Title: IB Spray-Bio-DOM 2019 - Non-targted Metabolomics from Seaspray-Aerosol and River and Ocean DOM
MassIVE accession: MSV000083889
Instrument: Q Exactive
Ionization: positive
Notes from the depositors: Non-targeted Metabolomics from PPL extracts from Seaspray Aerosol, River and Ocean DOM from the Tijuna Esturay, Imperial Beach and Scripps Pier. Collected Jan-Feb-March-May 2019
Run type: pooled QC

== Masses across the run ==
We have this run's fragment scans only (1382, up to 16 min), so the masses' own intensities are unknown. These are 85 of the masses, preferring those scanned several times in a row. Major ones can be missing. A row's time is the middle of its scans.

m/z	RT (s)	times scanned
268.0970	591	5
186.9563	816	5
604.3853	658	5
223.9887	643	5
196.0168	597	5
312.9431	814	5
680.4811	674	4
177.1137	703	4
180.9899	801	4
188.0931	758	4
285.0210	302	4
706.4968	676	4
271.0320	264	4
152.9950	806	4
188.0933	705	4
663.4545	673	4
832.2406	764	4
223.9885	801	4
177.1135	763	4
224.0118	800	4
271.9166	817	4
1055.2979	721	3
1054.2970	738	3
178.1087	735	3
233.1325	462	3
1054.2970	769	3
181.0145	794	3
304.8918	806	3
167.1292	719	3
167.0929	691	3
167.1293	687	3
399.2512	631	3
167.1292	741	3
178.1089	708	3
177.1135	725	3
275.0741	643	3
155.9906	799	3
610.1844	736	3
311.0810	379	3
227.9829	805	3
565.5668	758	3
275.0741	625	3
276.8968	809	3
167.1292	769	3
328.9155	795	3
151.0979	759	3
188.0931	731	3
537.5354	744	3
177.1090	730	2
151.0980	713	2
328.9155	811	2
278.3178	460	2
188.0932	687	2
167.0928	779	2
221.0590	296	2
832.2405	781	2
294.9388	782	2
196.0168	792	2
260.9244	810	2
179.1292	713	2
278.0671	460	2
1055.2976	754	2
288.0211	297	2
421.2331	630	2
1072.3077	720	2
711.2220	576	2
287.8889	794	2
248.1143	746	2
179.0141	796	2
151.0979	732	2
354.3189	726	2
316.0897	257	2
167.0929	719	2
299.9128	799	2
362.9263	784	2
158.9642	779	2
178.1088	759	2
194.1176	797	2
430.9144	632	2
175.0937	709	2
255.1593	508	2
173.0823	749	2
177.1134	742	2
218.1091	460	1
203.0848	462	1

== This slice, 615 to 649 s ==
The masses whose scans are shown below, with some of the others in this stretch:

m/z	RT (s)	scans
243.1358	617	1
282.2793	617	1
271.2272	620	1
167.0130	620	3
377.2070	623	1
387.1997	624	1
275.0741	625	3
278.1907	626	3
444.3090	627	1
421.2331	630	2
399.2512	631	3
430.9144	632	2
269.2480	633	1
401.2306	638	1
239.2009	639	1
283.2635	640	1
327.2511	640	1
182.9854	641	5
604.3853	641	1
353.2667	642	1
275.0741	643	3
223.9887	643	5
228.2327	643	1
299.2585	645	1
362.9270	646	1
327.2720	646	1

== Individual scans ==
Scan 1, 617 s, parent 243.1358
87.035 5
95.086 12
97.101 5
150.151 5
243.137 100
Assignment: Best ion formula, uncertain: C14H20NaO2+. Estimated probability 0.81.
Possible structures for C14H20O2 [M+Na]+ (probability):
- cyclohex-3-en-1-ylmethyl cyclohex-3-ene-1-carboxylate, O=C(OCC1CC=CCC1)C1CC=CCC1 (0.08)
- (3-methyl-3-tricyclo[6.2.1.02,7]undec-9-enyl) acetate, CC(=O)OC1(C)CCCC2C3C=CC(C3)C21 (0.04)
- none of these (0.88)
Fragment ions:
- 243.137 C14H20NaO2+ precursor
- 97.101 C7H13+
- 95.086 C7H11+

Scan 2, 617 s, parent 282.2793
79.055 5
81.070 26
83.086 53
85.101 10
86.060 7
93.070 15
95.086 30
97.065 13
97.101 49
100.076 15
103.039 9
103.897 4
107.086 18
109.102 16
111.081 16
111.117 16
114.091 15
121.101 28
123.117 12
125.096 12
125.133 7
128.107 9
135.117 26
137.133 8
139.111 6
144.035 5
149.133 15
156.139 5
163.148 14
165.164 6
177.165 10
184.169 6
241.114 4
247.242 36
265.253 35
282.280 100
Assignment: Tentatively the lipid FA 18:1 amide (C18H35NO, [M+H]+). Estimated probability 0.63.
Fragment ions:
- 282.280 C18H36NO+ precursor
- 265.253 C18H33O+ loss of NH3
- 247.242 C18H31+ loss of H2O + NH3
- 184.169 C11H22NO+ loss of C7H14
- 165.164 C12H21+
- 156.139 C9H18NO+
- 149.133 C11H17+
- 139.111 C9H15O+
- 137.133 C10H17+
- 135.117 C10H15+
- 128.107 C7H14NO+
- 125.133 C9H17+
- 125.096 C8H13O+
- 123.117 C9H15+
- 121.101 C9H13+
- 114.091 C6H12NO+
- 111.117 C8H15+
- 111.081 C7H11O+
- 109.102 C8H13+
- 107.086 C8H11+
- 100.076 C5H10NO+
- 97.101 C7H13+
- 97.065 C6H9O+
- 95.086 C7H11+
- 93.070 C7H9+
- 86.060 C4H8NO+
- 85.101 C6H13+
- 83.086 C6H11+
- 81.070 C6H9+
- 79.055 C6H7+

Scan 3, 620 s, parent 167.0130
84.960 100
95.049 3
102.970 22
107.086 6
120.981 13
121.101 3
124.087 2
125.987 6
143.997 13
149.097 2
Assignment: Reads as inorganic or metal-containing ion. Estimated probability 0.80.

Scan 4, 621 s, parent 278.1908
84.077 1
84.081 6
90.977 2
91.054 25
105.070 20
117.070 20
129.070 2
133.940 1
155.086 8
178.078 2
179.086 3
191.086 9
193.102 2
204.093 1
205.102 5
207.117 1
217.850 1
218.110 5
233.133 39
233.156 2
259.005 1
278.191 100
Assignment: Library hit: Amitriptyline; C20H23N; [M+H]+; CN(C)CCC=C1c2ccccc2CCc2ccccc21. Belongs to Benzenoids > Dibenzocycloheptenes.
Fragment ions:
- 278.191 C20H24N+ precursor
- 233.133 C18H17+ loss of C2H7N
- 218.110 C17H14+•
- 207.117 C16H15+ (*C=C1c2ccccc2CCc2ccccc21)
- 205.102 C16H13+ (*C=C1c2ccccc2CCc2ccccc21)
- 193.102 C15H13+ loss of C5H11N
- 191.086 C15H11+ loss of C5H13N
- 179.086 C14H11+ loss of C6H13N
- 155.086 C12H11+
- 129.070 C10H9+
- 117.070 C9H9+
- 105.070 C8H9+
- 91.054 C7H7+ benzyl/tropylium
- 84.081 C5H10N+

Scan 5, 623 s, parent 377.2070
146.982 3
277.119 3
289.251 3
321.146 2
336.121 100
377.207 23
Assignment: Best ion formula, uncertain: C16H35NaO6P+. A better scan would help confirm this. Much of the strong signal is not assigned to this ion.

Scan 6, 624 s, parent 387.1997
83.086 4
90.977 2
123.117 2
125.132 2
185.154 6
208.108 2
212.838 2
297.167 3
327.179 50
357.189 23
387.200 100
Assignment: Best ion formula, uncertain: C17H32NaO8+. Estimated probability 0.70.
Fragment ions:
- 387.200 C17H32NaO8+ precursor
- 357.189 C16H30NaO7+ loss of CH2O
- 327.179 C15H28NaO6+ loss of C2H4O2
- 297.167 C14H26NaO5+ loss of C3H6O3
- 185.154 C11H21O2+
- 125.132 C9H17+
- 83.086 C6H11+

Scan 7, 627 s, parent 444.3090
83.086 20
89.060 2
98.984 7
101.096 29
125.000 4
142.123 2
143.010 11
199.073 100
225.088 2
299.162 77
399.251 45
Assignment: C20H47NO7P+; most likely C20H43O7P as [M+NH4]+. No structure assigned. Estimated probability 0.85.
Possible structures for C20H43O7P [M+NH4]+ (probability):
- CCCCCCOCCOP(=O)(OCCOCCCC)OCCOCCCC (in silico) (0.10)
- none of these (0.90)
Fragment ions:
- 399.251 C18H40O7P+ loss of C2H7N
- 299.162 C12H28O6P+
- 199.073 C6H16O5P+
- 143.010 C2H8O5P+
- 125.000 C2H6O4P+
- 101.096 C6H13O+
- 98.984 H4O4P+
- 83.086 C6H11+

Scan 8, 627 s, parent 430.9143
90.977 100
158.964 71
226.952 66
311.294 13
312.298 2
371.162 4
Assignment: Reads as salt cluster ion. Estimated probability 0.84.

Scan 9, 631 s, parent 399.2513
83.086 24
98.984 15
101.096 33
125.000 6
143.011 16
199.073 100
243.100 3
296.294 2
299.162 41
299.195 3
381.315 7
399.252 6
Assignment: Putatively Tri(butoxyethyl)phosphate (C18H39O7P, [M+H]+): CCCCOCCOP(=O)(OCCOCCCC)OCCOCCCC. Compound class: Organic acids and derivatives > Organic phosphoric acids and derivatives.
Fragment ions:
- 399.252 C18H40O7P+ precursor
- 299.162 C12H28O6P+ (*OP(=O)(OCCOCCCC)OCCOCCCC)
- 243.100 C8H20O6P+
- 199.073 C6H16O5P+
- 143.011 C2H8O5P+
- 125.000 C2H6O4P+
- 101.096 C6H13O+ (*CCOCCCC)
- 98.984 H4O4P+
- 83.086 C6H11+

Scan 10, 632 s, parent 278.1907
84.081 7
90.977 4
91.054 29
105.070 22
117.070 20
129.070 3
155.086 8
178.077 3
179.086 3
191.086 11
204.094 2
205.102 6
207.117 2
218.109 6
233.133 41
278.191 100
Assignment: [M+H]+ of Amitriptyline (C20H23N); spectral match. CN(C)CCC=C1c2ccccc2CCc2ccccc21. (Benzenoids / Dibenzocycloheptenes).
Fragment ions:
- 278.191 C20H24N+ precursor
- 233.133 C18H17+ loss of C2H7N
- 218.109 C17H14+•
- 207.117 C16H15+ (*C=C1c2ccccc2CCc2ccccc21)
- 205.102 C16H13+ (*C=C1c2ccccc2CCc2ccccc21)
- 191.086 C15H11+ loss of C5H13N
- 179.086 C14H11+ loss of C6H13N
- 155.086 C12H11+
- 129.070 C10H9+
- 117.070 C9H9+
- 105.070 C8H9+
- 91.054 C7H7+ benzyl/tropylium
- 84.081 C5H10N+

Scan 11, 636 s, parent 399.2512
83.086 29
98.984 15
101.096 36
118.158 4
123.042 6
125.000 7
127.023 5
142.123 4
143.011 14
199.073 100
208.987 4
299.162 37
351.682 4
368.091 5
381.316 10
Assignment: Level 3: C18H39O7P | [M+H]+ | Tri(butoxyethyl)phosphate or isomer | CCCCOCCOP(=O)(OCCOCCCC)OCCOCCCC. Class: Organic acids and derivatives > Organic phosphoric acids and derivatives.
Fragment ions:
- 299.162 C12H28O6P+
- 199.073 C6H16O5P+
- 143.011 C2H8O5P+
- 125.000 C2H6O4P+
- 101.096 C6H13O+
- 98.984 H4O4P+
- 83.086 C6H11+

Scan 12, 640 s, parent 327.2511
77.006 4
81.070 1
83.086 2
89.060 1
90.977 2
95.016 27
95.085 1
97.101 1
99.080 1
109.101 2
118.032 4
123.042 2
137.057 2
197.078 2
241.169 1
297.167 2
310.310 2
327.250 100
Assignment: Ion formula C17H36NaO4+; adduct and structure open. This ion alone may not settle the call.

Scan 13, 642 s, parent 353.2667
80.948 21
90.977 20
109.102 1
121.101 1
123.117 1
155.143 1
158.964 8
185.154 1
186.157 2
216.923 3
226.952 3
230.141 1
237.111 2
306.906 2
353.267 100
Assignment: Best ion formula, uncertain: C19H38NaO4+. A better scan would help confirm this.

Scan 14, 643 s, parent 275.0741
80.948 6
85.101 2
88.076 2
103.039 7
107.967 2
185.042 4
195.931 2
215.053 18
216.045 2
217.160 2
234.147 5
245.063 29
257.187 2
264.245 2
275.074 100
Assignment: Best ion formula, uncertain: C9H16NaO8+. Estimated probability 0.62.
Possible structures for C9H16O8 [M+Na]+ (probability):
- acetyloxymethoxymethoxymethoxymethoxymethyl acetate, CC(=O)OCOCOCOCOCOC(C)=O (0.28)
- none of these (0.72)
Fragment ions:
- 275.074 C9H16NaO8+ precursor
- 245.063 C8H14NaO7+ loss of CH2O
- 215.053 C7H12NaO6+ loss of C2H4O2
- 185.042 C6H10NaO5+ loss of C3H6O3
- 103.039 C4H7O3+
- 85.101 C6H13+

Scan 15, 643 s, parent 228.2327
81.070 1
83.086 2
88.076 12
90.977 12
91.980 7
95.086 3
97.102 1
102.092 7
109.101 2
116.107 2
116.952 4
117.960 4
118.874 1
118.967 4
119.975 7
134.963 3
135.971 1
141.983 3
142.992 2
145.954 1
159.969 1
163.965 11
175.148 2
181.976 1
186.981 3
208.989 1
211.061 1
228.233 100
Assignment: C14H30NO+; most likely C14H29NO as [M+H]+. No structure assigned.

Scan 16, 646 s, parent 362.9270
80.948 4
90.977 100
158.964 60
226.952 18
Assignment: Reads as salt cluster ion. Estimated probability 0.80.

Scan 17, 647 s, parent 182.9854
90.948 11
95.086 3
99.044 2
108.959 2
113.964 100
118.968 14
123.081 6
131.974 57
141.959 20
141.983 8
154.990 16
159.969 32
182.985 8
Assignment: Reads as inorganic or metal-containing ion. A better scan would help confirm this. Estimated probability 0.78.

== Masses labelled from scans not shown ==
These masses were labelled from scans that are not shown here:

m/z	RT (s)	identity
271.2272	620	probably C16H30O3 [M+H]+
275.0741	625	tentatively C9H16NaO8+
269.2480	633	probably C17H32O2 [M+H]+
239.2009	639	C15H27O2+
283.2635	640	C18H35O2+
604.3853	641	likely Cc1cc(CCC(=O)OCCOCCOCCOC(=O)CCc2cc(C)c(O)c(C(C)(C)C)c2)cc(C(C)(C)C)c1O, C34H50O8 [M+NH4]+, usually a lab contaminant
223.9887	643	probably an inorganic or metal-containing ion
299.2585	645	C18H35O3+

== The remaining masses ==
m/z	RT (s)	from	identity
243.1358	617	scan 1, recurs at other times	tentatively C14H20NaO2+ (perhaps background, or a peak's tail)
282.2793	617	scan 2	tentatively FA 18:1 amide, C18H35NO [M+H]+, usually a lab contaminant
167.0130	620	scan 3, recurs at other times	probably an inorganic or metal-containing ion (perhaps background, or a peak's tail)
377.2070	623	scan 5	tentatively C16H35NaO6P+ (the spectrum may be mixed)
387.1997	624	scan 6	tentatively C17H32NaO8+
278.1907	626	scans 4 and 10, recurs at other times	putatively Amitriptyline, C20H23N [M+H]+ (perhaps background, or a peak's tail)
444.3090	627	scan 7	probably C20H43O7P [M+NH4]+
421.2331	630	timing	probably [M+Na]+ of the molecule that gives 399.2512 (putatively Tri(butoxyethyl)phosphate), usually a lab contaminant
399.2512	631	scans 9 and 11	putatively Tri(butoxyethyl)phosphate, C18H39O7P [M+H]+, usually a lab contaminant
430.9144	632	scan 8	probably a salt cluster ion
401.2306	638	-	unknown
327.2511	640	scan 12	probably C17H36NaO4+
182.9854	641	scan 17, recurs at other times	probably an inorganic or metal-containing ion (perhaps background, or a peak's tail)
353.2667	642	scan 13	tentatively C19H38NaO4+
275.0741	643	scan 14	tentatively C9H16NaO8+
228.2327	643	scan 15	probably C14H29NO [M+H]+
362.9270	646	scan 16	probably a salt cluster ion
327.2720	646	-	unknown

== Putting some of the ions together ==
- At 631 s, 2 masses probably come from one molecule, putatively Tri(butoxyethyl)phosphate (C18H39O7P), usually a lab contaminant: 399.2512 [M+H]+ and 421.2331 [M+Na]+.